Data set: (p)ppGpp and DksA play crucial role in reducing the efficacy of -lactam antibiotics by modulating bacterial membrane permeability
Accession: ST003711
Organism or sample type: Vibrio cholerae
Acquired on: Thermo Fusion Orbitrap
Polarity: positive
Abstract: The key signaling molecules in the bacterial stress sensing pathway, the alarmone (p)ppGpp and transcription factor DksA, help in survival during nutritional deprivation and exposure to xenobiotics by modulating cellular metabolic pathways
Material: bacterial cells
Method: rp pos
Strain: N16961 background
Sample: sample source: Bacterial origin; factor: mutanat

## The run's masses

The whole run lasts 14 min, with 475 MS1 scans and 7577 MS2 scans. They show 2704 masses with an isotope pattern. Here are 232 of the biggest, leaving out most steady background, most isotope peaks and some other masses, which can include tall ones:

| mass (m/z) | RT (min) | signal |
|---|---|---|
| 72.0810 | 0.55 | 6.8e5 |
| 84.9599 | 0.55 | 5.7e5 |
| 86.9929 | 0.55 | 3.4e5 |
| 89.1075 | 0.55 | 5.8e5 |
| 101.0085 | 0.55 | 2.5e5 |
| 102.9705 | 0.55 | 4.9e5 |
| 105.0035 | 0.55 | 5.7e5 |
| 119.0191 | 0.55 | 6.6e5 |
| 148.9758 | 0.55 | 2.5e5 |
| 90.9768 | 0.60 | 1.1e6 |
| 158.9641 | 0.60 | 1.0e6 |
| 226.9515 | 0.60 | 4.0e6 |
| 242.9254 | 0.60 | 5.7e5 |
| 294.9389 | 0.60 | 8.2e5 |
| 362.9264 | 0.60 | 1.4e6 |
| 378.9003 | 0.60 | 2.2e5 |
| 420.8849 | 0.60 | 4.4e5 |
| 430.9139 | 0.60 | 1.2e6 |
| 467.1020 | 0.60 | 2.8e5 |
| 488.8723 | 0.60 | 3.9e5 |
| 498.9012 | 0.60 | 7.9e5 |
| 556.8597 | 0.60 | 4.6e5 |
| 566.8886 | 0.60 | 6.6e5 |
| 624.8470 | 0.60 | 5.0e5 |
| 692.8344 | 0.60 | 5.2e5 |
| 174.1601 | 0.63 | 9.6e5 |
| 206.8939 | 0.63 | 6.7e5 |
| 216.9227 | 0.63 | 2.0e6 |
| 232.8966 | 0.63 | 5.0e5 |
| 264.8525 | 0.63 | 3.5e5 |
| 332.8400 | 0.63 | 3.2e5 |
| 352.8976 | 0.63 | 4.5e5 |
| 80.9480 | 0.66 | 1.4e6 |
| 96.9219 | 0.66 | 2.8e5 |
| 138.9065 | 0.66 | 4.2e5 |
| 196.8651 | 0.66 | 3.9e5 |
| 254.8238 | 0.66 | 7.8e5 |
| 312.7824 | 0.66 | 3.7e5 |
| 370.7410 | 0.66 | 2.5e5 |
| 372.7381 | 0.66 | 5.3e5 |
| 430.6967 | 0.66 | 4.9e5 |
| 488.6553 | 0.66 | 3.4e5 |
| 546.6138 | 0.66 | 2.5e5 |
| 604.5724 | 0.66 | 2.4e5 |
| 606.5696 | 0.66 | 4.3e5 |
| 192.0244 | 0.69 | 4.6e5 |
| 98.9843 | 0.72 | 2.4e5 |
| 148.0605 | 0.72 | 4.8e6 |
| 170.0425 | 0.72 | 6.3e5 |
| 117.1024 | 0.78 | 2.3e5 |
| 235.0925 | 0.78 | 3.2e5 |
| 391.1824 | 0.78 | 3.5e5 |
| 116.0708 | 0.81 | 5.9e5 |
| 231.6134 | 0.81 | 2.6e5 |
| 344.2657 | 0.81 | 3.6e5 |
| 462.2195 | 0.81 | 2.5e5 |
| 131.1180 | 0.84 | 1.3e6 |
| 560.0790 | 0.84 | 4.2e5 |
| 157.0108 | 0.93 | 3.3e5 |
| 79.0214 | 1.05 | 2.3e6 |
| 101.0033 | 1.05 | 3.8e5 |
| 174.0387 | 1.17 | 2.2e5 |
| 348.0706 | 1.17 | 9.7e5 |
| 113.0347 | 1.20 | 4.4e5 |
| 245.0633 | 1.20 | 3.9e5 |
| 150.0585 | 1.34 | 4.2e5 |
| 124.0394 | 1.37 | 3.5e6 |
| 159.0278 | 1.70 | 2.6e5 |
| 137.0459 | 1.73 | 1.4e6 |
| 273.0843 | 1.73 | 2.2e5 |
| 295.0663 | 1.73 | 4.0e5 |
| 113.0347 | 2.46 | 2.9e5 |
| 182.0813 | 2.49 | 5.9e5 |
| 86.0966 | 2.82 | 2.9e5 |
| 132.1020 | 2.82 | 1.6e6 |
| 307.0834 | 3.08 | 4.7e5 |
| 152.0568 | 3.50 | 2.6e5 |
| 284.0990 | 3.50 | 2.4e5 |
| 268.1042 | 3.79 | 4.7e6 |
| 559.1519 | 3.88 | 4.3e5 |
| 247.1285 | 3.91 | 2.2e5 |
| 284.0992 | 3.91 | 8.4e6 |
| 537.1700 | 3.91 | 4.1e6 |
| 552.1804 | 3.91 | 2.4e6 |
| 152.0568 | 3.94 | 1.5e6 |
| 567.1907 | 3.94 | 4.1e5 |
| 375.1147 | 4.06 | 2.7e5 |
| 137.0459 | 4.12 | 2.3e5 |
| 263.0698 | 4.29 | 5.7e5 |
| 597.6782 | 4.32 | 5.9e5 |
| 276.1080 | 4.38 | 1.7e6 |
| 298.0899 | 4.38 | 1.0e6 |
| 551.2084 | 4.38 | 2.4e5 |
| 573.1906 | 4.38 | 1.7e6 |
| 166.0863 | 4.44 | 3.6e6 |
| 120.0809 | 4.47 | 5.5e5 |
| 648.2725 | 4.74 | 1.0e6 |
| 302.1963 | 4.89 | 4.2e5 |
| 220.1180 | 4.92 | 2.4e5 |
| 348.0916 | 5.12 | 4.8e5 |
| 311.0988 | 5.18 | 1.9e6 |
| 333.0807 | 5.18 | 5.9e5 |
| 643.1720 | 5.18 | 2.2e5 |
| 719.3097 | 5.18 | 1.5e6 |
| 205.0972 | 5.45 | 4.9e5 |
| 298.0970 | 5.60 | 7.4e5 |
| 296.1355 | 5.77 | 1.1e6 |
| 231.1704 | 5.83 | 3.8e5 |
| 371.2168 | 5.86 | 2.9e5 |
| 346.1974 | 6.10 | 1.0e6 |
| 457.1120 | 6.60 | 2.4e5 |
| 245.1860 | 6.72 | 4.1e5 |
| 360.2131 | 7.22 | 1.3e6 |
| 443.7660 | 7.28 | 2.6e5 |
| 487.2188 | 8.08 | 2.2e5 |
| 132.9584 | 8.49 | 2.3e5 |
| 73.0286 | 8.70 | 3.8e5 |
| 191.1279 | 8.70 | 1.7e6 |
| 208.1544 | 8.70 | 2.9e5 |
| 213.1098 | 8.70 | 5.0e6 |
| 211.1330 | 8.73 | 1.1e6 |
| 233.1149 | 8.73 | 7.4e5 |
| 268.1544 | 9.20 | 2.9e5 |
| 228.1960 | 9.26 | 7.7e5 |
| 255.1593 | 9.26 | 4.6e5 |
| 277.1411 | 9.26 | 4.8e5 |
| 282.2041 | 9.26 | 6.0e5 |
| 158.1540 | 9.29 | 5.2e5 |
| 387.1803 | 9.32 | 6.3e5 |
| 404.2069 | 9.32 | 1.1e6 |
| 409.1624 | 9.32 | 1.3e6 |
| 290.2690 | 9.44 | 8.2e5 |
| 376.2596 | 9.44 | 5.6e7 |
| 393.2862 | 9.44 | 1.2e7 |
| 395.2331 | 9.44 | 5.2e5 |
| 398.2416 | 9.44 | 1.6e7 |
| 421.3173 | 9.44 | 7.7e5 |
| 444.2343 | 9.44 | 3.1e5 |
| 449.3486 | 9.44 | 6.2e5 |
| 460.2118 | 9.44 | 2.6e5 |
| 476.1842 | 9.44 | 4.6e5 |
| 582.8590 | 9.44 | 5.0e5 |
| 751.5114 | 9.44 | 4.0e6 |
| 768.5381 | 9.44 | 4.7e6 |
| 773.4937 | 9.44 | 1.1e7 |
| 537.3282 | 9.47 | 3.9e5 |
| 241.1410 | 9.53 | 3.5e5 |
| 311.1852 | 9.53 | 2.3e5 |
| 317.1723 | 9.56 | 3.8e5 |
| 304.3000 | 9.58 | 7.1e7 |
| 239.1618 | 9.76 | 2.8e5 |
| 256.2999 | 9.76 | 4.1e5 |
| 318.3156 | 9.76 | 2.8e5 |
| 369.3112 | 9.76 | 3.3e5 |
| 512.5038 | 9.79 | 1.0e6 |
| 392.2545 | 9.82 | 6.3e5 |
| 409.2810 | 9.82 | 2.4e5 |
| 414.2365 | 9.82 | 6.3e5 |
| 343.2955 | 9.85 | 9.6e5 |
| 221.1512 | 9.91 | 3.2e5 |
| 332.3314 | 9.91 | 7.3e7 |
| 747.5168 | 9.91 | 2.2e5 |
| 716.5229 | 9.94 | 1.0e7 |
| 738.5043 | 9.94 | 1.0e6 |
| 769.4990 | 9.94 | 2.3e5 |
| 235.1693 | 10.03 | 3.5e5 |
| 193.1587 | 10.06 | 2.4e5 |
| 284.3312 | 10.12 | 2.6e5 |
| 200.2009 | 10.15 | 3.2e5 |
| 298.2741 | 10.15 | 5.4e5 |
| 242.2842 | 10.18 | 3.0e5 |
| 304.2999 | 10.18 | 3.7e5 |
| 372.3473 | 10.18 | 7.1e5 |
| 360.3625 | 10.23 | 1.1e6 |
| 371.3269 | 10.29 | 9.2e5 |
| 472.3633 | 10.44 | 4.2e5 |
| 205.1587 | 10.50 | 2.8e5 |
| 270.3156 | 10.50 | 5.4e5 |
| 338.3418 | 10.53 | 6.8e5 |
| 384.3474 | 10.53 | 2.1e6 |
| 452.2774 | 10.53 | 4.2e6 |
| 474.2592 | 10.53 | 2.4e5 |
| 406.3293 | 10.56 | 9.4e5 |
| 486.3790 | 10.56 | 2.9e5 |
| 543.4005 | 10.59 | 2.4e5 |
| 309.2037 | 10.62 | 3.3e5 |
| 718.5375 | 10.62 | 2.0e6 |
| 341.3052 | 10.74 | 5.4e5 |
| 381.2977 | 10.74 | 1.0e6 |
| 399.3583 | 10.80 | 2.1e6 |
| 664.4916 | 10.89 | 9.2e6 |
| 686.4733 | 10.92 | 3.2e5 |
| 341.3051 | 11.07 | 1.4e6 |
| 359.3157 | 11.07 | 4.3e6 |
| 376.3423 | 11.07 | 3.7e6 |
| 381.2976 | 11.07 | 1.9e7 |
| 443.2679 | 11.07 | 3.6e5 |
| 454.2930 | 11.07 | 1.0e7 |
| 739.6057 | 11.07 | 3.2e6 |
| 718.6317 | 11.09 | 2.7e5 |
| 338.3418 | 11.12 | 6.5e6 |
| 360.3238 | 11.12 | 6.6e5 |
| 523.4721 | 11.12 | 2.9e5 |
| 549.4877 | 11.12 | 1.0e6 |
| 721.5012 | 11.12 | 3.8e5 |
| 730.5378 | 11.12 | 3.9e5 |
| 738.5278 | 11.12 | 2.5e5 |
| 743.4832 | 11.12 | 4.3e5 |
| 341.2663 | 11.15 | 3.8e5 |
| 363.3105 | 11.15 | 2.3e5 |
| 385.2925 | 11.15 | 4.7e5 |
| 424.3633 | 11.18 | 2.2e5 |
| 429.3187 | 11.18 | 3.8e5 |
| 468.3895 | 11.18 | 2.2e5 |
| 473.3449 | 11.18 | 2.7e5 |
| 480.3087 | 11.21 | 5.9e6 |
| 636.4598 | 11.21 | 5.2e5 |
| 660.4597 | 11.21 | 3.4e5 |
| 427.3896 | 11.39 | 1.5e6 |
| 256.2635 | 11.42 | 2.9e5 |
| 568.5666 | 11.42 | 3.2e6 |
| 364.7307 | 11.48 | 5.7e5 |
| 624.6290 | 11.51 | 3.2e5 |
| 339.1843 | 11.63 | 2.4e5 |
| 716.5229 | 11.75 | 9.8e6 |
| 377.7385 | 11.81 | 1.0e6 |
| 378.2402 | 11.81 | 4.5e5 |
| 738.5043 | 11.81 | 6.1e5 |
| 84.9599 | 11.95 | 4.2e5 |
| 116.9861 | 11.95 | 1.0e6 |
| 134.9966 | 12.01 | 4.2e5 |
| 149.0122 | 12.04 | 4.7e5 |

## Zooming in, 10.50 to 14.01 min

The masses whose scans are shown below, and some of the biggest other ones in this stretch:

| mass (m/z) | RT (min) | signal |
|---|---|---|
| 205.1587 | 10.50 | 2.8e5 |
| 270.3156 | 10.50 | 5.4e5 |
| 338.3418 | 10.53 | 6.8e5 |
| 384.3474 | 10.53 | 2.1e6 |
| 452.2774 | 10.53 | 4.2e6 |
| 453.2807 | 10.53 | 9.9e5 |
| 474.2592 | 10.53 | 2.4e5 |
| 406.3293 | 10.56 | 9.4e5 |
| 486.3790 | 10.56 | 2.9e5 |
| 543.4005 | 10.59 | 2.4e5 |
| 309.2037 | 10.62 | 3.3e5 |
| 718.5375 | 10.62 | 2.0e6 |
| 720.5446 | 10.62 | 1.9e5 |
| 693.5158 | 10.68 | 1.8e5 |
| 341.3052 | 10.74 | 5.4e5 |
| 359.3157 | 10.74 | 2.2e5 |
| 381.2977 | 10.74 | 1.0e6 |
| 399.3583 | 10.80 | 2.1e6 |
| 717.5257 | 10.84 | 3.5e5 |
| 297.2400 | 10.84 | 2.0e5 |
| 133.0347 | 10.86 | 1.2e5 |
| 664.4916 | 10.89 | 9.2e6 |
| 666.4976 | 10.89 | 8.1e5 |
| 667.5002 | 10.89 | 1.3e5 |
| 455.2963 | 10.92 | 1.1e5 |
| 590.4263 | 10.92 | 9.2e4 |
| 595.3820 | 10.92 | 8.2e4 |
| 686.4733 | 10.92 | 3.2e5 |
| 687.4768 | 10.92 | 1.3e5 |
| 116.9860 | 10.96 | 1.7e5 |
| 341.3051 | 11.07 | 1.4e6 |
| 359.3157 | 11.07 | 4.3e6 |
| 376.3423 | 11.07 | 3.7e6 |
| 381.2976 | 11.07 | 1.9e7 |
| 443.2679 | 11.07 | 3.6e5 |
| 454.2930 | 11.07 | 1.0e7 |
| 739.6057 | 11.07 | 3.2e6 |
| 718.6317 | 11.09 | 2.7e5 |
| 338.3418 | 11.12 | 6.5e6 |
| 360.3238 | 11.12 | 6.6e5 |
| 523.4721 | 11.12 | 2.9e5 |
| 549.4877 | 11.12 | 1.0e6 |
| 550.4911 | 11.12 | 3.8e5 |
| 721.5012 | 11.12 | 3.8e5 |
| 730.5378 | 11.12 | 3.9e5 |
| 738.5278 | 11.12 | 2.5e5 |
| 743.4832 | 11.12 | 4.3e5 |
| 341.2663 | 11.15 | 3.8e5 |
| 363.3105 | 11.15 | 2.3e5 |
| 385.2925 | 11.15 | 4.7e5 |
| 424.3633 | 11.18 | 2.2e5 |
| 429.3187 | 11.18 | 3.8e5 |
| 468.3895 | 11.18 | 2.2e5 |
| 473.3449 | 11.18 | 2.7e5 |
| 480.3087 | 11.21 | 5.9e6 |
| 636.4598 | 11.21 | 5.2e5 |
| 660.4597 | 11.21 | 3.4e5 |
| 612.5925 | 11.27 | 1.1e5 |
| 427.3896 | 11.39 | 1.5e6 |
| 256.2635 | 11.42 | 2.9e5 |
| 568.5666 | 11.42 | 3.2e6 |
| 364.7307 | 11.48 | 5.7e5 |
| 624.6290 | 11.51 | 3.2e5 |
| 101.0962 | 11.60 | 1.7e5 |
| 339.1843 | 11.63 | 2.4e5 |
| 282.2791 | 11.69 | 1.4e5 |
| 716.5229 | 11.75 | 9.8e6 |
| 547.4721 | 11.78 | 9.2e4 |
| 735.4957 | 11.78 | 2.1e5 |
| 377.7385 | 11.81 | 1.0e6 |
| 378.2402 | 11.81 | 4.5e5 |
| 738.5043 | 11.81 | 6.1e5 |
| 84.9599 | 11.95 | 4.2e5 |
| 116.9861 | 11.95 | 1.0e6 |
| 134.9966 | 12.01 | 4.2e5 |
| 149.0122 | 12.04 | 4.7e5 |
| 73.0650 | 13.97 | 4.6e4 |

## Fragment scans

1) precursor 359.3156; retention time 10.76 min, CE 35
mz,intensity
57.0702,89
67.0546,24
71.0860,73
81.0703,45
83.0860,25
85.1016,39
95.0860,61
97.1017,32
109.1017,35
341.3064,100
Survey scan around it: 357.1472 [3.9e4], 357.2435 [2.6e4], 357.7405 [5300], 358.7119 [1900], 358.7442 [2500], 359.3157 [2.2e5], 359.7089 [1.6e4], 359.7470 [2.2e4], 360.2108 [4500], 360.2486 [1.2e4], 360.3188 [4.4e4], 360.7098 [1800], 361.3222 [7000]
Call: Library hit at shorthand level: MG 18:0 | C21H42O4 | [M+H]+. The spectrum gives chain length, not branching or attachment site. Compound class: monoacylglycerol.
Assigned peaks: 57.0702 = C4H9+ | 67.0546 = C5H7+ | 71.0860 = C5H11+ | 81.0703 = C6H9+ | 83.0860 = C6H11+ | 85.1016 = C6H13+ | 95.0860 = C7H11+ | 97.1017 = C7H13+ | 109.1017 = C8H13+ | 341.3064 = C21H41O3+ loss of H2O

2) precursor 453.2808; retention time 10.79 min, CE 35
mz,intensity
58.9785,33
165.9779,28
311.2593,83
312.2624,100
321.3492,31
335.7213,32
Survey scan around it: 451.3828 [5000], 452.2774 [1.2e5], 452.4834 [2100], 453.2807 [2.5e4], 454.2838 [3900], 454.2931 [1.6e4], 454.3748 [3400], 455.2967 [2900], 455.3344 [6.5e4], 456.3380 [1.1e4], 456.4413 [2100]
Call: Ion formula C21H43NO7P+; adduct and structure open. The selected precursor is its M+1 isotope peak.

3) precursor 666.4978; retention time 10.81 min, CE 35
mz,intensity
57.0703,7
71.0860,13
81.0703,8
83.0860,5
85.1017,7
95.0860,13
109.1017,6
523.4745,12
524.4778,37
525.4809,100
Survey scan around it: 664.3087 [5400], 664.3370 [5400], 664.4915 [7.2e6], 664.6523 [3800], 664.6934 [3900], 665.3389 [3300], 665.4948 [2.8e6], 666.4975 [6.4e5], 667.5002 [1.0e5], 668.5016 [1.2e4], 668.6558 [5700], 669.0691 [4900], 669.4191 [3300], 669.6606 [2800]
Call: Best ion formula, uncertain: C35H71NO8P+. Class: Glycerophospholipids. The selected precursor is its M+2 isotope peak.

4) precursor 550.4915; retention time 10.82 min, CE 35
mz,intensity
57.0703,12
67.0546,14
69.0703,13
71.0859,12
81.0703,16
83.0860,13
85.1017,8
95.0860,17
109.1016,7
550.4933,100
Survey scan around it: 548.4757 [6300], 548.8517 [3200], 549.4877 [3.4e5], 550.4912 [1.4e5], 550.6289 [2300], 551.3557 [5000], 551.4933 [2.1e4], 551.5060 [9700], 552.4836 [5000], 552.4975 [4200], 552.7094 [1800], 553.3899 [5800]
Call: Best ion formula, uncertain: C35H65O4+.

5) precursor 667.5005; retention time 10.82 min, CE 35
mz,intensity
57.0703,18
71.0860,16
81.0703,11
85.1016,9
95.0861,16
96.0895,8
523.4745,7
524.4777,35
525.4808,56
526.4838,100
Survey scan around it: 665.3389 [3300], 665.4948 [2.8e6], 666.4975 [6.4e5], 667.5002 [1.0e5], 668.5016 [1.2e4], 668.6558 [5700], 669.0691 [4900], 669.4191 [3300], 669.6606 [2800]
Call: Best ion formula, uncertain: C34H72N2O8P+. Another ion of the same compound would help confirm this.
Assigned peaks: 57.0703 = C4H9+ | 71.0860 = C5H11+ | 81.0703 = C6H9+ | 85.1016 = C6H13+ | 95.0861 = C7H11+ | 523.4745 = C33H63O4+ | 526.4838 = C32H64NO4+

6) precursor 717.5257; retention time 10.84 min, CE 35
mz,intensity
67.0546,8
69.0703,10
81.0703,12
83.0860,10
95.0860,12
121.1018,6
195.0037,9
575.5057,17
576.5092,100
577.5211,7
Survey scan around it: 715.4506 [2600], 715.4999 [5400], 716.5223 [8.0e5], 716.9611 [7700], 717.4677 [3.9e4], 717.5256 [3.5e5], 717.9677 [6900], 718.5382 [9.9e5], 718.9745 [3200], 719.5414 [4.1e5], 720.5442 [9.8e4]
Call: Ion formula C39H75NO8P+; adduct and structure open. The selected precursor is its M+1 isotope peak.

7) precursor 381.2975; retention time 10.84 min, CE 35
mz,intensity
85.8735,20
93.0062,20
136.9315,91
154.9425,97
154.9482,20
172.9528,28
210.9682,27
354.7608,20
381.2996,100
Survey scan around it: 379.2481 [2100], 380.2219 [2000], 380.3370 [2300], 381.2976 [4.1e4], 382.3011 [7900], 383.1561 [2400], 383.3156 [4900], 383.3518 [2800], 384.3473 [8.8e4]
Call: Elutes with scan 1, and together they fit one molecule, C21H42O4, as [M+H]+ there and [M+Na]+ here. So this ion is probably C21H42NaO4+.

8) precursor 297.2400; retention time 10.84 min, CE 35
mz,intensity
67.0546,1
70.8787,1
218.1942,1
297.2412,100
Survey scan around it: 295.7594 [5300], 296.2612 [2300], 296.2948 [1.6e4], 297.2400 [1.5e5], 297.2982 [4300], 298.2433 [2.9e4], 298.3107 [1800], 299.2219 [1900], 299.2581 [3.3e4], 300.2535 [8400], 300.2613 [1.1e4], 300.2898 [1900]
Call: Ion formula C16H34NaO3+; adduct and structure open. Another ion of the same compound would help confirm this.

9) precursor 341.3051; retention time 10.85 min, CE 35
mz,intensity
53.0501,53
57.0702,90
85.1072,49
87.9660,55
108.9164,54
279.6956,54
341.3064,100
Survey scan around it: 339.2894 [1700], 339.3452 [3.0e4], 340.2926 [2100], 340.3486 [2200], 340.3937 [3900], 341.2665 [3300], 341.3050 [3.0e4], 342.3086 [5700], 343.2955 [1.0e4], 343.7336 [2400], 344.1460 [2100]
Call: Appears at about the same time as scan 1, and the two masses fit one molecule, C21H42O4, as [M+H]+ there and [M+H-H2O]+ here. The ion is then C21H41O3+.

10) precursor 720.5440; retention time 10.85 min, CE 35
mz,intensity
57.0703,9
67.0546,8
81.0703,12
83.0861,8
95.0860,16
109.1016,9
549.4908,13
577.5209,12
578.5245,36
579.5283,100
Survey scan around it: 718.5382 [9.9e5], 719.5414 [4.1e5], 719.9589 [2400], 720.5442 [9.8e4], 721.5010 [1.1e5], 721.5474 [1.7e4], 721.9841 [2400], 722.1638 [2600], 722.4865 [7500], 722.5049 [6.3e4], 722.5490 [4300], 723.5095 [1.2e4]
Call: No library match. No formula scored well. Mass differences fit C2H8NO4P to 579.5283. Small ions: 109.1016 C8H13+, 95.0860 C7H11+, 83.0861 C6H11+, 81.0703 C6H9+, 67.0546 C5H7+, 57.0703 C4H9+.

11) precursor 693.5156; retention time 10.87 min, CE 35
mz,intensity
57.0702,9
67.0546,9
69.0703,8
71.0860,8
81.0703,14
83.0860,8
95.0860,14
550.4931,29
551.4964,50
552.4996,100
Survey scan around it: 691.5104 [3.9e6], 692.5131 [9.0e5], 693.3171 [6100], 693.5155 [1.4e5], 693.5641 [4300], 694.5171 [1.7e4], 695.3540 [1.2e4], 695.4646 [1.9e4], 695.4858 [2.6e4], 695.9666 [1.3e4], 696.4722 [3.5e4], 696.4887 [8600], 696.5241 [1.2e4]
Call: Best ion formula, uncertain: C36H74N2O8P+. Another ion of the same compound would help confirm this.
Assigned peaks: 57.0702 = C4H9+ | 67.0546 = C5H7+ | 69.0703 = C5H9+ | 71.0860 = C5H11+ | 81.0703 = C6H9+ | 83.0860 = C6H11+ | 95.0860 = C7H11+ | 552.4996 = C34H66NO4+

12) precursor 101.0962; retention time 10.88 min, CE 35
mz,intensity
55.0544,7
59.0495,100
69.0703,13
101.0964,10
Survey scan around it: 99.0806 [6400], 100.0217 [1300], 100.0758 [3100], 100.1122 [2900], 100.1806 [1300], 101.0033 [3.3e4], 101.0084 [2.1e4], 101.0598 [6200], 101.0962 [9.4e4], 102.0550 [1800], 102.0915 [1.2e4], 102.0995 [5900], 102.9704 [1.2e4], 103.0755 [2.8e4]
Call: Ion C6H13O+, likely [M+H]+ of C6H12O; structure open. Class: Organooxygen compounds.
Assigned peaks: 55.0544 = C4H7+ loss of C2H6O | 59.0495 = C3H7O+ loss of C3H6 | 69.0703 = C5H9+ loss of CH4O | 101.0964 = C6H13O+ (precursor)

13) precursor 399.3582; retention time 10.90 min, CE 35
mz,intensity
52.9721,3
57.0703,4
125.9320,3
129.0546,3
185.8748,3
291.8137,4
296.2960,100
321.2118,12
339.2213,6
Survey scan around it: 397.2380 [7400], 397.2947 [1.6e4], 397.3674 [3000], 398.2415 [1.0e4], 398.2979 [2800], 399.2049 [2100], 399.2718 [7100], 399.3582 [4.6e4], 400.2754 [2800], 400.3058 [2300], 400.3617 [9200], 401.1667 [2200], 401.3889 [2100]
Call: Ion C23H47N2O3+, likely [M+H]+ of C23H46N2O3; structure open.
Assigned peaks: 57.0703 = C4H9+ | 296.2960 = C19H38NO+
Chance of each structure for C23H46N2O3 [M+H]+: 0.30 pendecamaine, CCCCCCCCCCCCCCCC(=O)NCCC[N+](C)(C)CC(=O)[O-] | 0.70 other

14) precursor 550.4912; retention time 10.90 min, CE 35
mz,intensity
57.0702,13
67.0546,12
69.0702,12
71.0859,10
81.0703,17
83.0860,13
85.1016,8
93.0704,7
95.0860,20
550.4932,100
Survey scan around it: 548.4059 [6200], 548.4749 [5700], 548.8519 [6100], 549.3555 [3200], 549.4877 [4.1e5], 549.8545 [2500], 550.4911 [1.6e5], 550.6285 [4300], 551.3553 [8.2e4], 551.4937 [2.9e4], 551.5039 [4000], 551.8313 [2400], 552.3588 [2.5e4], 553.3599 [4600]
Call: Best ion formula, uncertain: C35H65O4+.

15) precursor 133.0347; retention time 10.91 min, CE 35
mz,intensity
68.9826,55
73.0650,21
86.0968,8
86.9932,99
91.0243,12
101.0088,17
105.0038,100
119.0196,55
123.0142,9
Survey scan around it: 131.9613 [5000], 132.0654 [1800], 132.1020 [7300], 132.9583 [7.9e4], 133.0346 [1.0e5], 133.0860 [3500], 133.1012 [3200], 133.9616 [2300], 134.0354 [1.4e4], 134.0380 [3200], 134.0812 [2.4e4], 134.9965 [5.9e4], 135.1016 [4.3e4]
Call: Reads as magnesium adduct ion (MgC3H9O4+).

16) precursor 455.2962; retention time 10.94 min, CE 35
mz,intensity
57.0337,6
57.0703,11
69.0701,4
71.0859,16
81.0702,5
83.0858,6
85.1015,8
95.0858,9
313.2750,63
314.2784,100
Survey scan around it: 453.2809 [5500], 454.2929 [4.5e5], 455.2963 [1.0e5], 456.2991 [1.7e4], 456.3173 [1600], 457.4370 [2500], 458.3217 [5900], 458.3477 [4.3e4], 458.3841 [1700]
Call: Ion formula C21H45NO7P+; adduct and structure open. The selected precursor is its M+1 isotope peak.

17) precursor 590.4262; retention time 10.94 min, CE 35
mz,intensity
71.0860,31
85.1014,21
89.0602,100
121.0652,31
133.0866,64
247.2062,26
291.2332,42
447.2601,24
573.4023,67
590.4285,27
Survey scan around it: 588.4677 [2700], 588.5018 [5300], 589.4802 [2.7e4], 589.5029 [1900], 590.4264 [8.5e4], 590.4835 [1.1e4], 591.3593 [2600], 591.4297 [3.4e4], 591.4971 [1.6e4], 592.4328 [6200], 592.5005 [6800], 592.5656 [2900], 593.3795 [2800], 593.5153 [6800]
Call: [M+NH4]+ of C31H56O9; a weak lead is CCCCCCCCCc1ccc(OCCOCCOCCOCCOCCOCCOCCOCCO)cc1 or something close to it. Class: Phenol ethers.
Assigned peaks: 71.0860 = C5H11+ | 85.1014 = C6H13+ | 121.0652 = C8H9O+ | 247.2062 = C17H27O+ | 291.2332 = C19H31O2+ | 447.2601 = C22H39O9+ | 573.4023 = C31H57O9+ loss of NH3 | 590.4285 = C31H60NO9+ (precursor)
Chance of each structure for C31H56O9 [M+NH4]+: 0.42 CCCCCCCCCc1ccc(OCCOCCOCCOCCOCCOCCOCCOCCO)cc1 | 0.07 CCCCCCC(C)(C)c1ccc(OCCOCCOCCOCCOCCOCCOCCOCCO)cc1 | 0.03 CCC(C)CCC(CC)c1ccc(OCCOCCOCCOCCOCCOCCOCCOCCO)cc1 | 0.48 other

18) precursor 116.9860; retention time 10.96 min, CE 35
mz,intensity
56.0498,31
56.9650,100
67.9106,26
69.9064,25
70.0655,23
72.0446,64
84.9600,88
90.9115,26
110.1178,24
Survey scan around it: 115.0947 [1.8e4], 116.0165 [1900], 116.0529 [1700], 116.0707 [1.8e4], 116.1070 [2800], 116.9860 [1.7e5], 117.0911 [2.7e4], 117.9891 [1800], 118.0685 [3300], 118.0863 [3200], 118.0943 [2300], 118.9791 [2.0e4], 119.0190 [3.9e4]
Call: Likely inorganic or metal-containing ion. A better scan would help confirm this.

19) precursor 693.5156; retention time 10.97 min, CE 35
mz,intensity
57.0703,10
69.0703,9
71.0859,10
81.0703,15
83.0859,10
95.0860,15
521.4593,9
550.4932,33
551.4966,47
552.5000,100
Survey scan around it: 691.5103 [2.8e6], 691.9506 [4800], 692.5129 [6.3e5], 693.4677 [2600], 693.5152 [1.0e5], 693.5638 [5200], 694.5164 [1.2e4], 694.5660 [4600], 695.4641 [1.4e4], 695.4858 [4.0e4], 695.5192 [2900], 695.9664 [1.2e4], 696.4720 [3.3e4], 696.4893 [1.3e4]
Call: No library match. No formula scored well. Mass differences fit C2H8NO4P to 552.5000. Small ions: 95.0860 C7H11+, 83.0859 C6H11+, 81.0703 C6H9+, 71.0859 C5H11+, 69.0703 C5H9+, 57.0703 C4H9+.

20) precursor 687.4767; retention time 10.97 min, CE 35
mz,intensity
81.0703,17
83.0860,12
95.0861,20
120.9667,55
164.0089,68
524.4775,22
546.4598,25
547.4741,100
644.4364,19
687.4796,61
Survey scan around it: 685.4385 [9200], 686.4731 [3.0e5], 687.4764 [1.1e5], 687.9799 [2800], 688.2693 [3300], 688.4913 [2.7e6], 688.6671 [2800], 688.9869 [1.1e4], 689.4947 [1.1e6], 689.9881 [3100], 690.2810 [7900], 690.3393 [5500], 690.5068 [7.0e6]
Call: Likely the lipid PE 30:0 (C35H70NO8P, [M+Na]+). The selected precursor is its M+1 isotope peak.

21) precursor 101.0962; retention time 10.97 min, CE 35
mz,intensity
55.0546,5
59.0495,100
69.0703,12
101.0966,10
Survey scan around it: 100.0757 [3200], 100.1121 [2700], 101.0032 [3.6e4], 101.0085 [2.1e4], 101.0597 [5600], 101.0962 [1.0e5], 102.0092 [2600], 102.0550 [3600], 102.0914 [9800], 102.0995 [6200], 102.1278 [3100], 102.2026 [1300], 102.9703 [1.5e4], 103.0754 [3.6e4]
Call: Ion C6H13O+, likely [M+H]+ of C6H12O; structure open. Class: Organooxygen compounds.
Assigned peaks: 55.0546 = C4H7+ loss of C2H6O | 59.0495 = C3H7O+ loss of C3H6 | 69.0703 = C5H9+ loss of CH4O | 101.0966 = C6H13O+ (precursor)

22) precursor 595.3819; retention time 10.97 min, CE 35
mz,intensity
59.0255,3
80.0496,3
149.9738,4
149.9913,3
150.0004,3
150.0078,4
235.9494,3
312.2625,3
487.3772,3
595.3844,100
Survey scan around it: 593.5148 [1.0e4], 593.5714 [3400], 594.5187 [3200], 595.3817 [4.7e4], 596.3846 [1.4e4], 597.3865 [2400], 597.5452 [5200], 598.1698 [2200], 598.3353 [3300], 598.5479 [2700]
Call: Elutes with scan 17, and together they fit one molecule, C31H56O9, as [M+NH4]+ there and [M+Na]+ here. That would make the ion C31H56NaO9+.

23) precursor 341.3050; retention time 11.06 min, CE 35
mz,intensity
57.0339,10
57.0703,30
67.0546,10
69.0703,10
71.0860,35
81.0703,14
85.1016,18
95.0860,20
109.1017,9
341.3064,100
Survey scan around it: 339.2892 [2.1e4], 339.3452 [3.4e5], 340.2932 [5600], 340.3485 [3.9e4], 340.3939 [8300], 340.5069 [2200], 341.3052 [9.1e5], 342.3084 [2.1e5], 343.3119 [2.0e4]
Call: Ion formula C21H41O3+; adduct and structure open. Class: Glycerolipids.
Assigned peaks: 57.0339 = C3H5O+ | 57.0703 = C4H9+ | 67.0546 = C5H7+ | 69.0703 = C5H9+ | 71.0860 = C5H11+ | 81.0703 = C6H9+ | 85.1016 = C6H13+ | 95.0860 = C7H11+ | 109.1017 = C8H13+ | 341.3064 = C21H41O3+ (precursor)

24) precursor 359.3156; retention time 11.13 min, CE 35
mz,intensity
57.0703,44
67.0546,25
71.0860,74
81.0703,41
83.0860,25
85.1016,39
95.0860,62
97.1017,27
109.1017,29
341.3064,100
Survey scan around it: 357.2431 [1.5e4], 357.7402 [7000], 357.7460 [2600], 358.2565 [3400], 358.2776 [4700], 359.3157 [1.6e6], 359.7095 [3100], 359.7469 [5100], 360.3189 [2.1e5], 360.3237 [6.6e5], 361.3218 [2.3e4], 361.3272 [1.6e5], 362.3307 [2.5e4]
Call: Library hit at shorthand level: MG 18:0 | C21H42O4 | [M+H]+. Branching and the place of the chain on the backbone are not determined. Belongs to monoacylglycerol.
Assigned peaks: 57.0703 = C4H9+ | 67.0546 = C5H7+ | 71.0860 = C5H11+ | 81.0703 = C6H9+ | 83.0860 = C6H11+ | 85.1016 = C6H13+ | 95.0860 = C7H11+ | 97.1017 = C7H13+ | 109.1017 = C8H13+ | 341.3064 = C21H41O3+ loss of H2O

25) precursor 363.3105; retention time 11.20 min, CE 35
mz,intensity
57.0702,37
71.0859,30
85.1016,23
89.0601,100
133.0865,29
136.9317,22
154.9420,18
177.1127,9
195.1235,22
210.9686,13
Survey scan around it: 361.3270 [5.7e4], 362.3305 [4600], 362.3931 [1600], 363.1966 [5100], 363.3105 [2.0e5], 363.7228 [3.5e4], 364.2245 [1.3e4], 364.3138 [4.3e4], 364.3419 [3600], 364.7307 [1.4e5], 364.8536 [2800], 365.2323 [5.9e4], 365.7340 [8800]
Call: Tentative: 3,6,9,12-Tetraoxatetracosan-1-ol (C20H42O5, [M+H]+), CCCCCCCCCCCCOCCOCCOCCOCCO, or a close isomer. Chain, branch and double-bond positions are not determined.
Assigned peaks: 57.0702 = C4H9+ | 71.0859 = C5H11+ | 85.1016 = C6H13+ | 195.1235 = C8H19O5+

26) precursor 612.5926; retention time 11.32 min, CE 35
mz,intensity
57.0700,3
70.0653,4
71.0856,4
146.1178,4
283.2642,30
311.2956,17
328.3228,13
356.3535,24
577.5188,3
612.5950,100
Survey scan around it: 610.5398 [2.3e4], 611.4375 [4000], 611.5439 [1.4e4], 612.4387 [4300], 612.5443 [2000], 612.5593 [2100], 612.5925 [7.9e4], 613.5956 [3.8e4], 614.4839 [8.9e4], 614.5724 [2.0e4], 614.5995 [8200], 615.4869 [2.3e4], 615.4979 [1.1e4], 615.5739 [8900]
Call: Best ion formula, uncertain: C38H78NO4+.
Assigned peaks: 57.0700 = C4H9+ | 70.0653 = C4H8N+ | 71.0856 = C5H11+ | 146.1178 = C7H16NO2+ | 283.2642 = C18H35O2+ | 311.2956 = C20H39O2+ | 328.3228 = C20H42NO2+ | 356.3535 = C22H46NO2+ | 612.5950 = C38H78NO4+ (precursor)

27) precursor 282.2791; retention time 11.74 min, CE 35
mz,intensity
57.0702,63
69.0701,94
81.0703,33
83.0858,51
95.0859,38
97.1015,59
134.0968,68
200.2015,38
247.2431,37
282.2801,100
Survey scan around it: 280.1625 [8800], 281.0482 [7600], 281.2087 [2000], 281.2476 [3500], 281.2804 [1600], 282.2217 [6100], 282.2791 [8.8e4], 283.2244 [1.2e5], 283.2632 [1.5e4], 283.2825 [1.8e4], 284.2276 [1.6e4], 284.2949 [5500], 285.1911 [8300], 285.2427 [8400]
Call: A weak lead: FA 18:1 amide, C18H35NO, [M+H]+.
Assigned peaks: 57.0702 = C4H9+ | 69.0701 = C5H9+ | 81.0703 = C6H9+ | 83.0858 = C6H11+ | 95.0859 = C7H11+ | 97.1015 = C7H13+ | 200.2015 = C12H26NO+ loss of C6H10 | 247.2431 = C18H31+ loss of H2O + NH3 | 282.2801 = C18H36NO+ (precursor)

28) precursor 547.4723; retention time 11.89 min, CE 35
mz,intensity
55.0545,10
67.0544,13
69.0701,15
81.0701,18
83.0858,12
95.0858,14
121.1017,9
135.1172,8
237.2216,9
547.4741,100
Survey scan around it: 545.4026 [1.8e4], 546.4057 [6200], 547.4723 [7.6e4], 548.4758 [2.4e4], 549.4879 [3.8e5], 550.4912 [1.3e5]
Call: Ion C35H63O4+, likely [M+H-H2O]+ of C35H64O5; structure open. Class: Glycerolipids.
Assigned peaks: 55.0545 = C4H7+ | 67.0544 = C5H7+ | 69.0701 = C5H9+ | 81.0701 = C6H9+ | 83.0858 = C6H11+ | 95.0858 = C7H11+ | 121.1017 = C9H13+ | 135.1172 = C10H15+ | 237.2216 = C16H29O+ | 547.4741 = C35H63O4+ (precursor)

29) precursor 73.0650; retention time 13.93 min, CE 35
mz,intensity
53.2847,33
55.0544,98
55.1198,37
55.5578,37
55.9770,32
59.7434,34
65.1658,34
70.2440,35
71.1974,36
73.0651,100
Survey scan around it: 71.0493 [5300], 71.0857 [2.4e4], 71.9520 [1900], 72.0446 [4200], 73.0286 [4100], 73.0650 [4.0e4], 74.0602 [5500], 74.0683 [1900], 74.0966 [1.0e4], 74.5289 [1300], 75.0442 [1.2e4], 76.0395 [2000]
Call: Ion formula C4H9O+; adduct and structure open. A better scan would help confirm this. Some main peaks are unassigned, so the spectrum may be mixed.

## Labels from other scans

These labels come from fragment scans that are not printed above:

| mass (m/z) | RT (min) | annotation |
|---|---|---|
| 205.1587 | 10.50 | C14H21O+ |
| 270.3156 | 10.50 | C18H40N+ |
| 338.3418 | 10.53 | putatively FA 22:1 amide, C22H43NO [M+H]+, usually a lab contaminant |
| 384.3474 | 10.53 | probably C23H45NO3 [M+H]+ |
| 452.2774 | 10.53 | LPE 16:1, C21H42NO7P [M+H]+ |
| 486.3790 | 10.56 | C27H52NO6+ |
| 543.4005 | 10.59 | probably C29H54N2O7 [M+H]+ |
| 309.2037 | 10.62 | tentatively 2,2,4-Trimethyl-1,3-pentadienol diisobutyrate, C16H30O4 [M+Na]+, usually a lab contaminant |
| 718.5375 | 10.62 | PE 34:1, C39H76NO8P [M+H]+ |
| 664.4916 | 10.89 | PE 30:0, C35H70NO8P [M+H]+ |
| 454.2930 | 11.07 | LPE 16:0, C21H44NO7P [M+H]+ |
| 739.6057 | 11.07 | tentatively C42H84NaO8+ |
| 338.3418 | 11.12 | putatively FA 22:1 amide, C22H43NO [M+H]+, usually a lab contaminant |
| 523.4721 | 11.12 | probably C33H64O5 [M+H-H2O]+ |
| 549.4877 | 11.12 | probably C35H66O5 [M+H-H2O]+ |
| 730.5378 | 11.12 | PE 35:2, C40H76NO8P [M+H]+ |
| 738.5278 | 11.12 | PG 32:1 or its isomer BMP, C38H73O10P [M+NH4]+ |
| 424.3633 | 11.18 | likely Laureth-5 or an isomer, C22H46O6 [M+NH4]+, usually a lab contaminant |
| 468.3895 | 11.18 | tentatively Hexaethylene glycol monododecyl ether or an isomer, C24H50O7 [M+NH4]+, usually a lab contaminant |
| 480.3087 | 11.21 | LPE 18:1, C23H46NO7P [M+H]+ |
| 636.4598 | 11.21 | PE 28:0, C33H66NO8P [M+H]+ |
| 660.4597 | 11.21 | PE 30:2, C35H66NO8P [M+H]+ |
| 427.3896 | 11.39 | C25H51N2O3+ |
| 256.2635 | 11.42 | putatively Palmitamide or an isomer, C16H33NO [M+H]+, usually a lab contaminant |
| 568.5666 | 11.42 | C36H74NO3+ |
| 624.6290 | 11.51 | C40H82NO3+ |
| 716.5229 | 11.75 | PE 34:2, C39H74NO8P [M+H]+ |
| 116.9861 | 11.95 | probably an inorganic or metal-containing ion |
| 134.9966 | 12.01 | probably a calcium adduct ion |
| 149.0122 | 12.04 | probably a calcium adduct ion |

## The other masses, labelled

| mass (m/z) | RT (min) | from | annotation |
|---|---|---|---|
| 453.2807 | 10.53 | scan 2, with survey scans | probably an isotope peak of 452.2774 |
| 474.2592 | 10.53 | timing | probably [M+Na]+ of the molecule that gives 452.2774 (LPE 16:1) |
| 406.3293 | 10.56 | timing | probably [M+Na]+ of the molecule that gives 384.3474 (C23H45NO3) |
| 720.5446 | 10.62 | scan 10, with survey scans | probably an isotope peak of 718.5375 |
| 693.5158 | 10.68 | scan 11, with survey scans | probably an isotope peak of 690.5071, and not the ion that its scan alone suggests |
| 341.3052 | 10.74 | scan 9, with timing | probably [M+H-H2O]+ of the molecule that gives 359.3157 (putatively MG 18:0) |
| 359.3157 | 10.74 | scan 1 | putatively MG 18:0, C21H42O4 [M+H]+ |
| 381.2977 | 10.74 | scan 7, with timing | probably [M+Na]+ of the molecule that gives 359.3157 (putatively MG 18:0) |
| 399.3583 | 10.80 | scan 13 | probably C23H46N2O3 [M+H]+ |
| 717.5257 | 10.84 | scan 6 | perhaps an isotope peak of C39H75NO8P+ |
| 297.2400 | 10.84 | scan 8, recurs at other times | probably C16H34NaO3+ (perhaps background, or a peak's tail) |
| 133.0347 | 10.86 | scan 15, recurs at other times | probably a magnesium adduct ion (perhaps background, or a peak's tail) |
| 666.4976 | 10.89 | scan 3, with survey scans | probably an isotope peak of 664.4916 |
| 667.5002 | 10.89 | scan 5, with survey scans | probably an isotope peak of 664.4916, and not the ion that its scan alone suggests |
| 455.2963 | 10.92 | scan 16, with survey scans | probably an isotope peak of 454.2929 |
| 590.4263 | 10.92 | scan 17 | tentatively CCCCCCCCCc1ccc(OCCOCCOCCOCCOCCOCCOCCOCCO)cc1 or an isomer, C31H56O9 [M+NH4]+, usually a lab contaminant |
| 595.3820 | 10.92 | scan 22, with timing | probably [M+Na]+ of the molecule that gives 590.4263 (tentatively CCCCCCCCCc1ccc(OCCOCCOCCOCCOCCOCCOCCOCCO)cc1 or an isomer), usually a lab contaminant |
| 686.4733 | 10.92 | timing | probably [M+Na]+ of the molecule that gives 664.4916 (PE 30:0) |
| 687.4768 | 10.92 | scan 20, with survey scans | probably an isotope peak of 686.4733 |
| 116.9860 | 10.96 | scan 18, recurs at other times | probably an inorganic or metal-containing ion (perhaps background, or a peak's tail) |
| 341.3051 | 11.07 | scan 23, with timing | probably [M+H-H2O]+ of the molecule that gives 359.3157 (putatively MG 18:0) |
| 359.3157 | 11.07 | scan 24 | putatively MG 18:0, C21H42O4 [M+H]+ |
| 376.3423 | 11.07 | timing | probably [M+NH4]+ of the molecule that gives 359.3157 (putatively MG 18:0) |
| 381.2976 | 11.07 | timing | probably [M+Na]+ of the molecule that gives 359.3157 (putatively MG 18:0) |
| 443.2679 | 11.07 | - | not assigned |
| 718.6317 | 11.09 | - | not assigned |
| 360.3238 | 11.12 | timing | probably [M+Na]+ of the molecule that gives 338.3418 (putatively FA 22:1 amide), usually a lab contaminant |
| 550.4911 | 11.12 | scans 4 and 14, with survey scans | probably an isotope peak of 549.4877 |
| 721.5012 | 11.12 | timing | probably [M+H]+ of the molecule that gives 738.5278 (PG 32:1 or its isomer BMP) |
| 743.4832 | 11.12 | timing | probably [M+Na]+ of the molecule that gives 738.5278 (PG 32:1 or its isomer BMP) |
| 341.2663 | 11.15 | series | probably a PEG-type polymer or detergent, one of a series with steps of C2H4O |
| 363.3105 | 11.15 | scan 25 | tentatively 3,6,9,12-Tetraoxatetracosan-1-ol or an isomer, C20H42O5 [M+H]+, usually a lab contaminant |
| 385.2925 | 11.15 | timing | probably [M+Na]+ of the molecule that gives 363.3105 (tentatively 3,6,9,12-Tetraoxatetracosan-1-ol or an isomer), usually a lab contaminant |
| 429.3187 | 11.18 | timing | probably [M+Na]+ of the molecule that gives 424.3633 (likely Laureth-5 or an isomer), usually a lab contaminant |
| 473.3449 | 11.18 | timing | probably [M+Na]+ of the molecule that gives 468.3895 (tentatively Hexaethylene glycol monododecyl ether or an isomer), usually a lab contaminant |
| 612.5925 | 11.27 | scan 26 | tentatively C38H78NO4+ |
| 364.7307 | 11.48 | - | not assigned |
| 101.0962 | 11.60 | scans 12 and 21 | probably C6H12O [M+H]+ |
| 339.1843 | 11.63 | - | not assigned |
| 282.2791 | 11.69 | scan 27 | tentatively FA 18:1 amide, C18H35NO [M+H]+, usually a lab contaminant |
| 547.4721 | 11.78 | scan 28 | probably C35H64O5 [M+H-H2O]+ |
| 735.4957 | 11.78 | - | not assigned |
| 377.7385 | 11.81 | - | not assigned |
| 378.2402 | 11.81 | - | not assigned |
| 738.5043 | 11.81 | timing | probably [M+Na]+ of the molecule that gives 716.5229 (PE 34:2) |
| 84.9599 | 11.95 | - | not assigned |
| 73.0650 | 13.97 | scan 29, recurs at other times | probably C4H9O+ (the spectrum may be mixed) (perhaps background, or a peak's tail) |

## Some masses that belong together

- At 10.53 min, 2 masses probably come from one molecule, LPE 16:1 (C21H42NO7P): 452.2774 [M+H]+ and 474.2592 [M+Na]+.
- At 10.53 min, 2 masses probably come from one molecule, C23H45NO3: 384.3474 [M+H]+ and 406.3293 [M+Na]+.
- At 10.74 min, 3 masses probably come from one molecule, putatively MG 18:0 (C21H42O4): 359.3157 [M+H]+, 381.2977 [M+Na]+ and 341.3052 [M+H-H2O]+.
- At 10.89 min, 2 masses probably come from one molecule, PE 30:0 (C35H70NO8P): 664.4916 [M+H]+ and 686.4733 [M+Na]+.
- At 10.92 min, 2 masses probably come from one molecule, tentatively CCCCCCCCCc1ccc(OCCOCCOCCOCCOCCOCCOCCOCCO)cc1 or an isomer (C31H56O9), usually a lab contaminant: 590.4263 [M+NH4]+ and 595.3820 [M+Na]+.
- At 11.07 min, 4 masses probably come from one molecule, putatively MG 18:0 (C21H42O4): 359.3157 [M+H]+, 381.2976 [M+Na]+, 376.3423 [M+NH4]+ and 341.3051 [M+H-H2O]+.
- At 11.12 min, 2 masses probably come from one molecule, putatively FA 22:1 amide (C22H43NO), usually a lab contaminant: 338.3418 [M+H]+ and 360.3238 [M+Na]+.
- At 11.12 min, 3 masses probably come from one molecule, PG 32:1 or its isomer BMP (C38H73O10P): 738.5278 [M+NH4]+, 721.5012 [M+H]+ and 743.4832 [M+Na]+.
- At 11.15 min, 2 masses probably come from one molecule, tentatively 3,6,9,12-Tetraoxatetracosan-1-ol or an isomer (C20H42O5), usually a lab contaminant: 363.3105 [M+H]+ and 385.2925 [M+Na]+.
- At 11.18 min, 2 masses probably come from one molecule, likely Laureth-5 or an isomer (C22H46O6), usually a lab contaminant: 424.3633 [M+NH4]+ and 429.3187 [M+Na]+.
- At 11.18 min, 2 masses probably come from one molecule, tentatively Hexaethylene glycol monododecyl ether or an isomer (C24H50O7), usually a lab contaminant: 468.3895 [M+NH4]+ and 473.3449 [M+Na]+.
- At 11.75 min, 2 masses probably come from one molecule, PE 34:2 (C39H74NO8P): 716.5229 [M+H]+ and 738.5043 [M+Na]+.